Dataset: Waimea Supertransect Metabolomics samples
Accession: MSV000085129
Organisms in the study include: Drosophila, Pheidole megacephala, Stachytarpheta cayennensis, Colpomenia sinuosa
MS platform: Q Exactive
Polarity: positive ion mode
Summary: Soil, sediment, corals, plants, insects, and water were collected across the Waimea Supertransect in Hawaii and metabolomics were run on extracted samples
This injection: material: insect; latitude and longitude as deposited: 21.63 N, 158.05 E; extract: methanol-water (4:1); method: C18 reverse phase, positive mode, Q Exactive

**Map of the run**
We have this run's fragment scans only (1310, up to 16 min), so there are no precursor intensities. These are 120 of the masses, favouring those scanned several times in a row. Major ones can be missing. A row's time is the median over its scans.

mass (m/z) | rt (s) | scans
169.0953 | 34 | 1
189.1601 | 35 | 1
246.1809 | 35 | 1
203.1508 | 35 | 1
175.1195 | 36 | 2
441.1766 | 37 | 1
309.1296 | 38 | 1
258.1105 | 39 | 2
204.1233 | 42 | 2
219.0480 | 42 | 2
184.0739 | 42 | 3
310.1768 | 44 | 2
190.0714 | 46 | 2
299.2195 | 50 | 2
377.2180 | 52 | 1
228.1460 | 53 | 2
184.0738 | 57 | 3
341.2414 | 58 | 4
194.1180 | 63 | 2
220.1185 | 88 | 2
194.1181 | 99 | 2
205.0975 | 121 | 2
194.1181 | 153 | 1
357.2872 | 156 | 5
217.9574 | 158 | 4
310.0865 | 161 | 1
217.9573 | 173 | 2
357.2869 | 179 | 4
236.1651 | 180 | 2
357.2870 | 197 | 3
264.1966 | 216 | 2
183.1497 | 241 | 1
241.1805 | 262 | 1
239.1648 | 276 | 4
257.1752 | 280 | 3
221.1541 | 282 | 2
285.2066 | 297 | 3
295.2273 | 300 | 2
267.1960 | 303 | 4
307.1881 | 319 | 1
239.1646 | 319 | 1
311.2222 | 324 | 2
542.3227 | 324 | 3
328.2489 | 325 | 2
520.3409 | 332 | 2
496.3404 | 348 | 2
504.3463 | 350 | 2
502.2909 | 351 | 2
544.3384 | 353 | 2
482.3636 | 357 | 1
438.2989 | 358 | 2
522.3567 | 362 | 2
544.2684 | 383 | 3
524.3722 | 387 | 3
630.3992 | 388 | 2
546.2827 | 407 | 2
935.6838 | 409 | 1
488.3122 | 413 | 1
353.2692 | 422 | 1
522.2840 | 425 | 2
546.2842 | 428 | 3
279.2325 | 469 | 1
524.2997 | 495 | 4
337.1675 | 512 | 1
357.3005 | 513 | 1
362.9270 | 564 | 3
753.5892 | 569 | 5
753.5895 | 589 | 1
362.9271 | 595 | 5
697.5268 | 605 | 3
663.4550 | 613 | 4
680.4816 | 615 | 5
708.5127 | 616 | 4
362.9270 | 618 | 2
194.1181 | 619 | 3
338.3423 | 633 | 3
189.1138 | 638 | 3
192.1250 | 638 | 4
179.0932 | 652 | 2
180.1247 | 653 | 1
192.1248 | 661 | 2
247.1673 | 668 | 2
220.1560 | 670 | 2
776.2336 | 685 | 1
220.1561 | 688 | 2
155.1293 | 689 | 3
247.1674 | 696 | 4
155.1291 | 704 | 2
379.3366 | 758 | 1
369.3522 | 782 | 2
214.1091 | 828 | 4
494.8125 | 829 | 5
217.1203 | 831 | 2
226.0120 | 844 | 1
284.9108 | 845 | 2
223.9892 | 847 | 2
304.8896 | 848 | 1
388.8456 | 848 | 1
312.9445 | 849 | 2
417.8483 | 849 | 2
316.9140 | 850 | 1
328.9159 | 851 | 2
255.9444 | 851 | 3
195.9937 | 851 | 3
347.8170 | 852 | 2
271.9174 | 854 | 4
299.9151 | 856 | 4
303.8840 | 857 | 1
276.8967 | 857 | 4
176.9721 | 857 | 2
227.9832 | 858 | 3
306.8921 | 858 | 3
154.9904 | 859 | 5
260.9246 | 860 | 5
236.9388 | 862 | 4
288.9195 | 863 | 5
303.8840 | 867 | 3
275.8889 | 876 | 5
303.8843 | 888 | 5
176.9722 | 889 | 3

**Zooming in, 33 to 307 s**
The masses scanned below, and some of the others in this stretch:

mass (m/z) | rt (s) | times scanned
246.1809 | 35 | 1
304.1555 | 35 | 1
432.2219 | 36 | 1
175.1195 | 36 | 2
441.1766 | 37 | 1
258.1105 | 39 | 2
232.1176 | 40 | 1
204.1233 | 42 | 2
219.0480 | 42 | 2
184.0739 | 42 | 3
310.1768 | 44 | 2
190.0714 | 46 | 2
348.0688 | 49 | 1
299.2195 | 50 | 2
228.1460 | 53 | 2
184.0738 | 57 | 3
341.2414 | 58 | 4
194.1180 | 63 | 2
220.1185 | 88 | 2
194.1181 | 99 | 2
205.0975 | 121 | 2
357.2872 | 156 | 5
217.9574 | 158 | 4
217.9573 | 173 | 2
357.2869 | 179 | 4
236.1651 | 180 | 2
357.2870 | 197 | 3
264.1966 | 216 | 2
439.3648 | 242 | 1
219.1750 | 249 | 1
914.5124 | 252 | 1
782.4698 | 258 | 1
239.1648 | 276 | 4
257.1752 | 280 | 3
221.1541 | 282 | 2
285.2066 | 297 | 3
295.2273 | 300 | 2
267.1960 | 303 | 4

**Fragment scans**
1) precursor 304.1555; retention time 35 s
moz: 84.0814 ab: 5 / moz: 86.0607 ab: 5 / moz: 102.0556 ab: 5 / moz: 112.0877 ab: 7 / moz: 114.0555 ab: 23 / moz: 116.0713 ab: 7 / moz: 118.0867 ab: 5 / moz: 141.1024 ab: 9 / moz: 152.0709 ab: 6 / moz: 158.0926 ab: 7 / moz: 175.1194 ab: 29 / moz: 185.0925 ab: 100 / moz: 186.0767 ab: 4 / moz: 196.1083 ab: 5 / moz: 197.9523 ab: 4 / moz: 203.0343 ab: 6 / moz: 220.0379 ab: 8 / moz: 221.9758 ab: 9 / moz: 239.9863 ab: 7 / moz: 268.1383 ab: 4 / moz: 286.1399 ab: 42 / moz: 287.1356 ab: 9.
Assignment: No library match. Formula: undetermined. Fragments with one fitting formula: 152.0709 C8H10NO2+, 118.0867 C5H12NO2+, 116.0713 C5H10NO2+, 114.0555 C5H8NO2+, 112.0877 C5H10N3+.

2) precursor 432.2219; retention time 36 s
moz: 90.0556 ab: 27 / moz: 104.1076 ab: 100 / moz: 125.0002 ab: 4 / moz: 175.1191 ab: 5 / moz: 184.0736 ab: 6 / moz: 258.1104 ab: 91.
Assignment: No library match. Formula: undetermined. Fragments with one fitting formula: 104.1076 C5H14NO+, 90.0556 C3H8NO2+.

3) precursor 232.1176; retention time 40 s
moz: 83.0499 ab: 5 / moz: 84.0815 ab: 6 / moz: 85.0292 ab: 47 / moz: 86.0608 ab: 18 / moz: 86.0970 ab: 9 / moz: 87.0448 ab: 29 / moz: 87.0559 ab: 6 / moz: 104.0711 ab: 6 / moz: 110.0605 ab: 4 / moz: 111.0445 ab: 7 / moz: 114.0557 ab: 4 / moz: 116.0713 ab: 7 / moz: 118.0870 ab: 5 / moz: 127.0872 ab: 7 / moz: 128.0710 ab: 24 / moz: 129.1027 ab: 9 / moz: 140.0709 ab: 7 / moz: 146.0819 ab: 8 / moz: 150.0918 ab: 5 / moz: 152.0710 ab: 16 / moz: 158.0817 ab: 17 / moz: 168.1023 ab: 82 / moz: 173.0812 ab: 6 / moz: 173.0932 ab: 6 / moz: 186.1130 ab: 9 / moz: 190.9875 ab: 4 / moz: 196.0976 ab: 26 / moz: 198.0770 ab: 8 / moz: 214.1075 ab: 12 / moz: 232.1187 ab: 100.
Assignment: Ion formula probably C10H18NO5+.
Peak assignments: 83.0499 C5H7O+ (C5H11NO4 lost); 84.0815 C5H10N+ (C5H8O5 lost); 85.0292 C4H5O2+ (C6H13NO3 lost); 86.0608 C4H8NO+ (C6H10O4 lost); 86.0970 C5H12N+ (C5H6O5 lost); 87.0448 C4H7O2+ (C6H11NO3 lost); 104.0711 C4H10NO2+ (C6H8O3 lost); 110.0605 C6H8NO+ (C4H10O4 lost); 111.0445 C6H7O2+ (C4H11NO3 lost); 114.0557 C5H8NO2+ (C5H10O3 lost); 116.0713 C5H10NO2+ (C5H8O3 lost); 118.0870 C5H12NO2+ (C5H6O3 lost); 128.0710 C6H10NO2+ (C4H8O3 lost); 140.0709 C7H10NO2+ (C3H8O3 lost); 146.0819 C6H12NO3+ (C4H6O2 lost); 150.0918 C9H12NO+; 152.0710 C8H10NO2+; 158.0817 C7H12NO3+ (C3H6O2 lost); 168.1023 C9H14NO2+ (CH2O2 + H2O lost); 173.0812 C8H13O4+ (C2H5NO lost); 186.1130 C9H16NO3+ (CH2O2 lost); 196.0976 C10H14NO3+ (2 H2O lost); 198.0770 C9H12NO4+; 214.1075 C10H16NO4+ (H2O lost); 232.1187 precursor

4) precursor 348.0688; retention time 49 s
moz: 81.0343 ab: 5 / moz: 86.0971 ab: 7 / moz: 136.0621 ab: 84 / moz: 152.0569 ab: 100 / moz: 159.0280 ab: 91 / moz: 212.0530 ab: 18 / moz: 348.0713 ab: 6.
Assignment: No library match. Formula: undetermined. Fragments with one fitting formula: 136.0621 C5H6N5+, 86.0971 C5H12N+.

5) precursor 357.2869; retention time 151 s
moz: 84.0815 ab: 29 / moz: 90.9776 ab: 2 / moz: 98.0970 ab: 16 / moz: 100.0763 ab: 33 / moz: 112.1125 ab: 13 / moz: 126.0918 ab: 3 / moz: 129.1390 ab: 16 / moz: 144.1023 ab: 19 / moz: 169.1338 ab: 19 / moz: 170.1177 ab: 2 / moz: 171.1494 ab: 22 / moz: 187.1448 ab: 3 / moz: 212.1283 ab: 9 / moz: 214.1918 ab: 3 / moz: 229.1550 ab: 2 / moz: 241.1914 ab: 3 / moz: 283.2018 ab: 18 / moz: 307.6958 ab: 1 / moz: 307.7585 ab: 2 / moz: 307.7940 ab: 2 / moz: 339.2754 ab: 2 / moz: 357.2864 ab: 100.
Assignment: Ion formula probably C18H37N4O3+.
Peak assignments: 84.0815 C5H10N+; 98.0970 C6H12N+; 100.0763 C5H10NO+; 112.1125 C7H14N+; 126.0918 C7H12NO+; 129.1390 C7H17N2+; 144.1023 C7H14NO2+; 169.1338 C9H17N2O+ (C9H20N2O2 lost); 170.1177 C9H16NO2+ (C9H21N3O lost); 171.1494 C9H19N2O+ (C9H18N2O2 lost); 187.1448 C9H19N2O2+ (C9H18N2O lost); 214.1918 C11H24N3O+ (C7H13NO2 lost); 229.1550 C11H21N2O3+ (C7H16N2 lost); 241.1914 C13H25N2O2+ (C5H12N2O lost); 357.2864 precursor
Chance of each structure for C18H36N4O3 [M+H]+: CC(=O)CCCC(=O)NCCCNCCCCNCCCNC(C)=O (in silico): 0.11; O=C(O)CCCCC1CC(=O)NCCCNCCCCNCCCN1 (in silico): 0.03; none of these: 0.86

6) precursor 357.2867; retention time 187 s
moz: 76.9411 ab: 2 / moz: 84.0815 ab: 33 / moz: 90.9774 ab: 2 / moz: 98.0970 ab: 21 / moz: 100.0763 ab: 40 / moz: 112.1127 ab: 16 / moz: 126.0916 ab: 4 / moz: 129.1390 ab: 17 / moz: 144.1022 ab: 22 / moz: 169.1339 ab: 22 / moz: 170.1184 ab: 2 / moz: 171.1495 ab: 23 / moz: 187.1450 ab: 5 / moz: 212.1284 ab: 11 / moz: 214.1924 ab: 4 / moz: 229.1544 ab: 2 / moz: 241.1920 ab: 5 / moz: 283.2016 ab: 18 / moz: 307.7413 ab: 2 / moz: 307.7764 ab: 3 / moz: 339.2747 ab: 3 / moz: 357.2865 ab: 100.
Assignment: Ion formula probably C18H37N4O3+.
Peak assignments: 84.0815 C5H10N+; 98.0970 C6H12N+; 100.0763 C5H10NO+; 112.1127 C7H14N+; 126.0916 C7H12NO+; 129.1390 C7H17N2+; 144.1022 C7H14NO2+; 169.1339 C9H17N2O+ (C9H20N2O2 lost); 170.1184 C9H16NO2+ (C9H21N3O lost); 171.1495 C9H19N2O+ (C9H18N2O2 lost); 187.1450 C9H19N2O2+ (C9H18N2O lost); 212.1284 C11H18NO3+ (C7H19N3 lost); 214.1924 C11H24N3O+ (C7H13NO2 lost); 241.1920 C13H25N2O2+ (C5H12N2O lost); 357.2865 precursor
Chance of each structure for C18H36N4O3 [M+H]+: CC(=O)CCCC(=O)NCCCNCCCCNCCCNC(C)=O (in silico): 0.11; O=C(O)CCCCC1CC(=O)NCCCNCCCCNCCCN1 (in silico): 0.03; none of these: 0.86

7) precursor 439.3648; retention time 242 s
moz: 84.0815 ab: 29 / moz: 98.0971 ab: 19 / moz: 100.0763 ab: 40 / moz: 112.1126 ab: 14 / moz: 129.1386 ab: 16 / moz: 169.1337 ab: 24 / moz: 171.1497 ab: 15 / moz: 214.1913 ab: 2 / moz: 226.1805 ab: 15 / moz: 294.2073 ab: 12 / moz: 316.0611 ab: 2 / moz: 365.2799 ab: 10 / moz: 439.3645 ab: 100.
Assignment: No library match. Formula: undetermined. Fragments with one fitting formula: 171.1497 C9H19N2O+, 112.1126 C7H14N+, 100.0763 C5H10NO+, 98.0971 C6H12N+, 84.0815 C5H10N+.

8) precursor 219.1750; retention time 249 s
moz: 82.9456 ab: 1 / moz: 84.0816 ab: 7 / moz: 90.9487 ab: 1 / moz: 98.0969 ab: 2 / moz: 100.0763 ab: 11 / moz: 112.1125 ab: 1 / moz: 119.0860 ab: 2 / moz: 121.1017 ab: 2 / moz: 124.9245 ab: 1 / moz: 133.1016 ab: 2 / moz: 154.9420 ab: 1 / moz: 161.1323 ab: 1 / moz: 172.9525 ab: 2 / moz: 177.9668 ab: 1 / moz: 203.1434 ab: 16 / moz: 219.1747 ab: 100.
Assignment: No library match. Formula: undetermined. Fragments with one fitting formula: 133.1016 C10H13+, 121.1017 C9H13+, 119.0860 C9H11+.

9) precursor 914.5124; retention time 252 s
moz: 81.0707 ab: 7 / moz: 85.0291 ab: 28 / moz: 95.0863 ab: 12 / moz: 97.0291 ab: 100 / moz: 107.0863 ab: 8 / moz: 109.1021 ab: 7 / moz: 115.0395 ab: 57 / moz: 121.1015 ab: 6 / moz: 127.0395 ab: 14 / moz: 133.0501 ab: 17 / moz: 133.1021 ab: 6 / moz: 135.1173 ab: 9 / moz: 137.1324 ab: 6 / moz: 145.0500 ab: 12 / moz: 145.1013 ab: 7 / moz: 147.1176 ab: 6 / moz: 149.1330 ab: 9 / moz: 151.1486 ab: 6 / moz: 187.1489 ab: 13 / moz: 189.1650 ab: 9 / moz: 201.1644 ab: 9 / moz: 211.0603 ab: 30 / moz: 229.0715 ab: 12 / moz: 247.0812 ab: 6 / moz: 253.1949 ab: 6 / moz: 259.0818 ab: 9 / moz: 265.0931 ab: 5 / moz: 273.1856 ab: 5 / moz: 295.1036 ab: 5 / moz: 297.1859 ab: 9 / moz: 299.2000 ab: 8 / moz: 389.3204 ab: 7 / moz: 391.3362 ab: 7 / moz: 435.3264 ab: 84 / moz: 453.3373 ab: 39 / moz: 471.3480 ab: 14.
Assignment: [M+NH4]+ of C46H72O17; a weak lead is Albiziasaponin A, CC1(C)CC2C3=CCC4C5(C)CCC(OC6OC(COC7OCC(O)C(O)C7OC7OCC(O)C(O)C7O)C(O)C(O)C6O)C(C)(C)C5CCC4(C)C3(C)CC(O)C23CC1OC3=O or something close to it. Class: Prenol lipids.
Peak assignments: 81.0707 C6H9+; 85.0291 C4H5O2+; 95.0863 C7H11+; 97.0291 C5H5O2+; 107.0863 C8H11+; 109.1021 C8H13+; 115.0395 C5H7O3+; 121.1015 C9H13+; 127.0395 C6H7O3+; 133.0501 C5H9O4+; 133.1021 C10H13+; 135.1173 C10H15+; 137.1324 C10H17+; 145.0500 C6H9O4+; 145.1013 C11H13+; 147.1176 C11H15+; 149.1330 C11H17+; 151.1486 C11H19+; 187.1489 C14H19+; 189.1650 C14H21+; 201.1644 C15H21+; 211.0603 C10H11O5+; 229.0715 C10H13O6+; 259.0818 C11H15O7+; 265.0931 C10H17O8+; 273.1856 C18H25O2+; 295.1036 C11H19O9+; 297.1859 C20H25O2+; 453.3373 C30H45O3+; 471.3480 C30H47O4+
Chance of each structure for C46H72O17 [M+NH4]+: Albiziasaponin A, CC1(C)CC2C3=CCC4C5(C)CCC(OC6OC(COC7OCC(O)C(O)C7OC7OCC(O)C(O)C7O)C(O)C(O)C6O)C(C)(C)C5CCC4(C)C3(C)CC(O)C23CC1OC3=O: 0.24; none of these: 0.76

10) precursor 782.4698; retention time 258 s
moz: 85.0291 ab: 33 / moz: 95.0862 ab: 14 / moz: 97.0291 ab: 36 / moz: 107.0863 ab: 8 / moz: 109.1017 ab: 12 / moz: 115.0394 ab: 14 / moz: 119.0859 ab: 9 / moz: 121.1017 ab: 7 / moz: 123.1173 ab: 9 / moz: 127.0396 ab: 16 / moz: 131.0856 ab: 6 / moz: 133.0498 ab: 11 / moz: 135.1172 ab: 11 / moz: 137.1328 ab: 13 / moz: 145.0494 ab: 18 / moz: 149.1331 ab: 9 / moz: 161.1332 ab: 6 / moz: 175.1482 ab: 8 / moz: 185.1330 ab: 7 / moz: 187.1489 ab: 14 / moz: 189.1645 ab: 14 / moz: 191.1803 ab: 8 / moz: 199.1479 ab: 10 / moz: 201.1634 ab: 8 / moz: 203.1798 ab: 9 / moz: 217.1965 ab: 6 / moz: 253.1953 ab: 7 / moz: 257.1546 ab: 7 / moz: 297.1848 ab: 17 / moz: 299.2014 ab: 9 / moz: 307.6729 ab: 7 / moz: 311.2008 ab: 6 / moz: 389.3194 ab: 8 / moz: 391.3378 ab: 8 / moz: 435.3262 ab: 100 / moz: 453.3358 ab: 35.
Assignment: Ion C41H68NO13+, likely [M+NH4]+ of C41H64O13; structure open.
Peak assignments: 85.0291 C4H5O2+; 95.0862 C7H11+; 97.0291 C5H5O2+; 107.0863 C8H11+; 109.1017 C8H13+; 115.0394 C5H7O3+; 119.0859 C9H11+; 121.1017 C9H13+; 123.1173 C9H15+; 127.0396 C6H7O3+; 131.0856 C10H11+; 133.0498 C5H9O4+; 135.1172 C10H15+; 137.1328 C10H17+; 145.0494 C6H9O4+; 149.1331 C11H17+; 161.1332 C12H17+; 175.1482 C13H19+; 185.1330 C14H17+; 187.1489 C14H19+; 189.1645 C14H21+; 191.1803 C14H23+; 203.1798 C15H23+; 217.1965 C16H25+; 257.1546 C17H21O2+; 299.2014 C20H27O2+; 391.3378 C29H43+

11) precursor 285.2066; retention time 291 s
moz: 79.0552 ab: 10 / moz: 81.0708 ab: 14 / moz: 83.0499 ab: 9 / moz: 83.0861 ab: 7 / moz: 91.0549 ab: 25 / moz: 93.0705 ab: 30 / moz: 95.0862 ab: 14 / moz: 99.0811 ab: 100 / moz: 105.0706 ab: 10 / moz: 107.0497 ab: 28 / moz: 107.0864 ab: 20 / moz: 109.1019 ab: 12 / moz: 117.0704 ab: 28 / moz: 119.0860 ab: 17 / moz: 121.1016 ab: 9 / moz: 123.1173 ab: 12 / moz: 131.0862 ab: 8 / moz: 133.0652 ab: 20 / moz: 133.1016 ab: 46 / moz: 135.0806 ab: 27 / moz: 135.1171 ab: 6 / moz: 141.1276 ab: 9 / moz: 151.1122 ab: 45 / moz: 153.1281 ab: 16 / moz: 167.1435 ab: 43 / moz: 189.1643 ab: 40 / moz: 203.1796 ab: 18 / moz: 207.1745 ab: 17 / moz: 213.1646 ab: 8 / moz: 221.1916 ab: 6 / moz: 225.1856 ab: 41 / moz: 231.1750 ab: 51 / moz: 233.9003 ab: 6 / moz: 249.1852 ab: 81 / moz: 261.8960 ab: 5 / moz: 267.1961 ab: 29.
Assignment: Composition C16H29O4+; not identified further.
Peak assignments: 79.0552 C6H7+; 81.0708 C6H9+; 83.0499 C5H7O+; 83.0861 C6H11+; 91.0549 C7H7+; 93.0705 C7H9+ (C9H20O4 lost); 95.0862 C7H11+ (C9H18O4 lost); 99.0811 C6H11O+ (C10H18O3 lost); 105.0706 C8H9+; 107.0497 C7H7O+; 107.0864 C8H11+ (C8H18O4 lost); 109.1019 C8H13+ (C8H16O4 lost); 117.0704 C9H9+; 119.0860 C9H11+; 121.1016 C9H13+ (C7H16O4 lost); 123.1173 C9H15+ (C7H14O4 lost); 131.0862 C10H11+; 133.0652 C9H9O+; 133.1016 C10H13+; 135.0806 C9H11O+; 135.1171 C10H15+ (C6H14O4 lost); 141.1276 C9H17O+ (C7H12O3 lost); 151.1122 C10H15O+ (C6H14O3 lost); 153.1281 C10H17O+ (C6H12O3 lost); 167.1435 C11H19O+ (C5H10O3 lost); 189.1643 C14H21+; 203.1796 C15H23+; 207.1745 C14H23O+ (C2H6O3 lost); 213.1646 C16H21+; 221.1916 C15H25O+ (CH2O2 + H2O lost); 225.1856 C14H25O2+ (C2H4O2 lost); 231.1750 C16H23O+ (3 H2O lost); 249.1852 C16H25O2+ (2 H2O lost); 267.1961 C16H27O3+ (H2O lost)

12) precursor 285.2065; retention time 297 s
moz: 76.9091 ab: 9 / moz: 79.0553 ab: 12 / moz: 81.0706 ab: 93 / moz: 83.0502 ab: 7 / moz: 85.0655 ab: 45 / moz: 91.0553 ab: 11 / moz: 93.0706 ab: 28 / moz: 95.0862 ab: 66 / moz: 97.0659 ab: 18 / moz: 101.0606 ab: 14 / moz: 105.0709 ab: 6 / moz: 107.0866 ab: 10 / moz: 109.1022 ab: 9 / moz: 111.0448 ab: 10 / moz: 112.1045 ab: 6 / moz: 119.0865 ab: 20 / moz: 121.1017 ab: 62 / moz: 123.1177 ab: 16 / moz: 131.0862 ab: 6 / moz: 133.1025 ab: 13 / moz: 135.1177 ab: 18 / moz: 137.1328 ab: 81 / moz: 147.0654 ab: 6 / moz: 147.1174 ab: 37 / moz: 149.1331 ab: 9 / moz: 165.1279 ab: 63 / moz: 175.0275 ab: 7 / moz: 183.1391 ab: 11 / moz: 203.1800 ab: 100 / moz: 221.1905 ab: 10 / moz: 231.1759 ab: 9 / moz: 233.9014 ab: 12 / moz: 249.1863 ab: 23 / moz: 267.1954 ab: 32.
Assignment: Composition C16H29O4+; not identified further.
Peak assignments: 79.0553 C6H7+; 81.0706 C6H9+; 83.0502 C5H7O+; 85.0655 C5H9O+; 91.0553 C7H7+; 93.0706 C7H9+ (C9H20O4 lost); 95.0862 C7H11+ (C9H18O4 lost); 97.0659 C6H9O+ (C10H20O3 lost); 101.0606 C5H9O2+ (C11H20O2 lost); 105.0709 C8H9+; 107.0866 C8H11+ (C8H18O4 lost); 109.1022 C8H13+ (C8H16O4 lost); 111.0448 C6H7O2+ (C10H22O2 lost); 119.0865 C9H11+; 121.1017 C9H13+ (C7H16O4 lost); 123.1177 C9H15+ (C7H14O4 lost); 131.0862 C10H11+; 133.1025 C10H13+; 135.1177 C10H15+ (C6H14O4 lost); 137.1328 C10H17+ (C6H12O4 lost); 147.0654 C6H11O4+ (C10H18 lost); 147.1174 C11H15+; 149.1331 C11H17+ (C5H12O4 lost); 165.1279 C11H17O+ (C5H12O3 lost); 183.1391 C11H19O2+ (C5H10O2 lost); 203.1800 C15H23+; 221.1905 C15H25O+ (CH2O2 + H2O lost); 231.1759 C16H23O+ (3 H2O lost); 249.1863 C16H25O2+ (2 H2O lost)

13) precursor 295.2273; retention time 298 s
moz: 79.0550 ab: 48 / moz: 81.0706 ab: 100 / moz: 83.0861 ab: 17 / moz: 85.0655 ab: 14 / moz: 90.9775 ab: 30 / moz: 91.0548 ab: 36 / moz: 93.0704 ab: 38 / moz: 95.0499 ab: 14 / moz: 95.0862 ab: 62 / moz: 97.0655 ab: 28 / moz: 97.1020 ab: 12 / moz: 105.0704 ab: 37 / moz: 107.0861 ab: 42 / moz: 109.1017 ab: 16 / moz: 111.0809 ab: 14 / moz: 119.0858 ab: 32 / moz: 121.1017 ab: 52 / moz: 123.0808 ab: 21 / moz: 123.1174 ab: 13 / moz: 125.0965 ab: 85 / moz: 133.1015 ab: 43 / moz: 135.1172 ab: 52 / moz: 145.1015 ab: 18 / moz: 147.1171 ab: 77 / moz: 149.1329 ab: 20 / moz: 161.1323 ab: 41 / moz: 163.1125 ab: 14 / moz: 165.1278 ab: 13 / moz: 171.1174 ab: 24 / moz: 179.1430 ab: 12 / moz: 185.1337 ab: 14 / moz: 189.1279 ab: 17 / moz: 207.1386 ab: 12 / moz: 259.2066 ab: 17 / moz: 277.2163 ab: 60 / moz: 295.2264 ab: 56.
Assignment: [M+H]+ of C18H30O3. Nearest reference: FA 18:3;O; the fit is partial. Belongs to fatty acid.
Peak assignments: 79.0550 C6H7+; 81.0706 C6H9+; 83.0861 C6H11+; 91.0548 C7H7+; 93.0704 C7H9+; 95.0499 C6H7O+; 95.0862 C7H11+; 97.0655 C6H9O+ (C12H22O2 lost); 97.1020 C7H13+ (C11H18O3 lost); 105.0704 C8H9+ (C10H22O3 lost); 107.0861 C8H11+ (C10H20O3 lost); 109.1017 C8H13+ (C10H18O3 lost); 119.0858 C9H11+ (C9H20O3 lost); 121.1017 C9H13+ (C9H18O3 lost); 123.0808 C8H11O+ (C10H20O2 lost); 123.1174 C9H15+ (C9H16O3 lost); 125.0965 C8H13O+ (C10H18O2 lost); 133.1015 C10H13+ (C8H18O3 lost); 135.1172 C10H15+ (C8H16O3 lost); 145.1015 C11H13+; 147.1171 C11H15+ (C7H16O3 lost); 149.1329 C11H17+ (C7H14O3 lost); 161.1323 C12H17+ (C6H14O3 lost); 163.1125 C11H15O+ (C7H16O2 lost); 165.1278 C11H17O+ (C7H14O2 lost); 179.1430 C12H19O+ (C6H12O2 lost); 295.2264 precursor

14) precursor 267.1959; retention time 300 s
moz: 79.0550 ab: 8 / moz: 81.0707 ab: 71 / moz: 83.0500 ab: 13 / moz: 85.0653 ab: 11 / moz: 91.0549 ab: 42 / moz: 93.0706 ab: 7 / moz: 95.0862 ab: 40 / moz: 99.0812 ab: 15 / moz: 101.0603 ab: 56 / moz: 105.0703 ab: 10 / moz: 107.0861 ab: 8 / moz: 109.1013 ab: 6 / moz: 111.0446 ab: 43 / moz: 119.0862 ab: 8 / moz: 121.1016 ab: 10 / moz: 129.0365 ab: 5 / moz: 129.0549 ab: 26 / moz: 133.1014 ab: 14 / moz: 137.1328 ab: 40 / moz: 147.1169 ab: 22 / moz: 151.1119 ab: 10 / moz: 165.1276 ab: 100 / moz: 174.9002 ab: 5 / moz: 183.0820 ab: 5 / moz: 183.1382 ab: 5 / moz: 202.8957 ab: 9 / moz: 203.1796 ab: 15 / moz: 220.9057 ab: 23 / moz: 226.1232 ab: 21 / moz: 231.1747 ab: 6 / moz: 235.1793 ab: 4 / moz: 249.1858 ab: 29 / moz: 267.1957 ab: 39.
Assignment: Composition C16H27O3+; not identified further.
Peak assignments: 79.0550 C6H7+ (C10H20O3 lost); 81.0707 C6H9+ (C10H18O3 lost); 83.0500 C5H7O+ (C11H20O2 lost); 85.0653 C5H9O+ (C11H18O2 lost); 91.0549 C7H7+ (C9H20O3 lost); 93.0706 C7H9+ (C9H18O3 lost); 95.0862 C7H11+ (C9H16O3 lost); 99.0812 C6H11O+ (C10H16O2 lost); 101.0603 C5H9O2+ (C11H18O lost); 105.0703 C8H9+ (C8H18O3 lost); 107.0861 C8H11+ (C8H16O3 lost); 109.1013 C8H13+ (C8H14O3 lost); 111.0446 C6H7O2+ (C10H20O lost); 119.0862 C9H11+ (C7H16O3 lost); 121.1016 C9H13+ (C7H14O3 lost); 129.0549 C6H9O3+ (C10H18 lost); 133.1014 C10H13+ (C6H14O3 lost); 137.1328 C10H17+ (C6H10O3 lost); 147.1169 C11H15+ (C5H12O3 lost); 151.1119 C10H15O+ (C6H12O2 lost); 165.1276 C11H17O+ (C5H10O2 lost); 183.1382 C11H19O2+ (C5H8O lost); 203.1796 C15H23+ (CH2O2 + H2O lost); 231.1747 C16H23O+ (2 H2O lost); 249.1858 C16H25O2+ (H2O lost); 267.1957 precursor

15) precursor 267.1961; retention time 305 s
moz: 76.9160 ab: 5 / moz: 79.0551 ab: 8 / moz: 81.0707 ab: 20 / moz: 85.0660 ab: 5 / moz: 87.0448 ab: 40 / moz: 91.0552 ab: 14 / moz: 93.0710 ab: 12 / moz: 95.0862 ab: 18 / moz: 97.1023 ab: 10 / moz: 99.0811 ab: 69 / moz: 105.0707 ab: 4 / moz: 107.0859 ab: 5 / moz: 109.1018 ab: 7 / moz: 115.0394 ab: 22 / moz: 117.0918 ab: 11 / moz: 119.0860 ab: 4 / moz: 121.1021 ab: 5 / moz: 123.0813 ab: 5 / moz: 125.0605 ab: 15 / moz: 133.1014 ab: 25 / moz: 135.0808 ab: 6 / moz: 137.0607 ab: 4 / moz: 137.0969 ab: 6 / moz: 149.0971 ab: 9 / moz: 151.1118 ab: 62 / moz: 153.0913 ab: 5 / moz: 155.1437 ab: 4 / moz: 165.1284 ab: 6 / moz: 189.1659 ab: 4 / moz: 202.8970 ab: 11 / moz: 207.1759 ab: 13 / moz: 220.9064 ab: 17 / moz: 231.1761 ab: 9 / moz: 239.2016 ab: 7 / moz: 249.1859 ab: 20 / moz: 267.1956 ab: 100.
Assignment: Composition C16H27O3+; not identified further.
Peak assignments: 79.0551 C6H7+ (C10H20O3 lost); 81.0707 C6H9+ (C10H18O3 lost); 85.0660 C5H9O+ (C11H18O2 lost); 87.0448 C4H7O2+ (C12H20O lost); 91.0552 C7H7+ (C9H20O3 lost); 93.0710 C7H9+ (C9H18O3 lost); 95.0862 C7H11+ (C9H16O3 lost); 97.1023 C7H13+ (C9H14O3 lost); 99.0811 C6H11O+ (C10H16O2 lost); 105.0707 C8H9+ (C8H18O3 lost); 107.0859 C8H11+ (C8H16O3 lost); 109.1018 C8H13+ (C8H14O3 lost); 115.0394 C5H7O3+ (C11H20 lost); 117.0918 C6H13O2+ (C10H14O lost); 119.0860 C9H11+ (C7H16O3 lost); 121.1021 C9H13+ (C7H14O3 lost); 123.0813 C8H11O+ (C8H16O2 lost); 125.0605 C7H9O2+ (C9H18O lost); 133.1014 C10H13+ (C6H14O3 lost); 135.0808 C9H11O+ (C7H16O2 lost); 137.0607 C8H9O2+ (C8H18O lost); 137.0969 C9H13O+ (C7H14O2 lost); 149.0971 C10H13O+ (C6H14O2 lost); 151.1118 C10H15O+ (C6H12O2 lost); 153.0913 C9H13O2+ (C7H14O lost); 155.1437 C10H19O+ (C6H8O2 lost); 165.1284 C11H17O+ (C5H10O2 lost); 207.1759 C14H23O+ (C2H4O2 lost); 231.1761 C16H23O+ (2 H2O lost); 239.2016 C15H27O2+ (CO lost); 249.1859 C16H25O2+ (H2O lost); 267.1956 precursor

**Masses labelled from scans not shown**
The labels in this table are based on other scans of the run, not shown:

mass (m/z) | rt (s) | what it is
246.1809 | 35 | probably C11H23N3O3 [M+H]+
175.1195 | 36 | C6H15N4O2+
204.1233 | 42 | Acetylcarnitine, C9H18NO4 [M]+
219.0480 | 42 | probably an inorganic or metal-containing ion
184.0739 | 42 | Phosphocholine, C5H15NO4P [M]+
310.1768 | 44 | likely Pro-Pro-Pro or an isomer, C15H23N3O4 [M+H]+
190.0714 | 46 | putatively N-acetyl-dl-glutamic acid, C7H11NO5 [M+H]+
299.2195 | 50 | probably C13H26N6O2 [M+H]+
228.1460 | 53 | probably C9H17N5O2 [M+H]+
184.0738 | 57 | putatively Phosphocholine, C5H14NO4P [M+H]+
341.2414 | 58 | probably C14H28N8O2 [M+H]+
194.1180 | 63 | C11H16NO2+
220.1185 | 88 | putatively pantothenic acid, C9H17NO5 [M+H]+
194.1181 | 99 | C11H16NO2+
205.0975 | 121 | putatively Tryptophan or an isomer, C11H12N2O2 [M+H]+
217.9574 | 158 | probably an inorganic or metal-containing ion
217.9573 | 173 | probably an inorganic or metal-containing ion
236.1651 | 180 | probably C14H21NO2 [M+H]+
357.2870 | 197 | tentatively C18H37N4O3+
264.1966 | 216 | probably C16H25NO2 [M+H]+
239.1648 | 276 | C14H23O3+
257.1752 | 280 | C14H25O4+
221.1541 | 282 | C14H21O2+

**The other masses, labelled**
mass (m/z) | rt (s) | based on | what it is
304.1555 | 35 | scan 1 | unassigned
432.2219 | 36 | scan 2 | unassigned
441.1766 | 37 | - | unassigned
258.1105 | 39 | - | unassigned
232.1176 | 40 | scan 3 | tentatively C10H18NO5+
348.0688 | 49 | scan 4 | unassigned
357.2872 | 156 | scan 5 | tentatively C18H37N4O3+
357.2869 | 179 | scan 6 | tentatively C18H37N4O3+
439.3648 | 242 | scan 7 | unassigned
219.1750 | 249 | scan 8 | unassigned
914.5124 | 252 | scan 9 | tentatively Albiziasaponin A or an isomer, C46H72O17 [M+NH4]+
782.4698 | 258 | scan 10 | probably C41H64O13 [M+NH4]+
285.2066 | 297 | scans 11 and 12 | C16H29O4+
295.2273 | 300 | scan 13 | tentatively FA 18:3;O or an isomer, C18H30O3 [M+H]+
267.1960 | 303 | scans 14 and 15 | C16H27O3+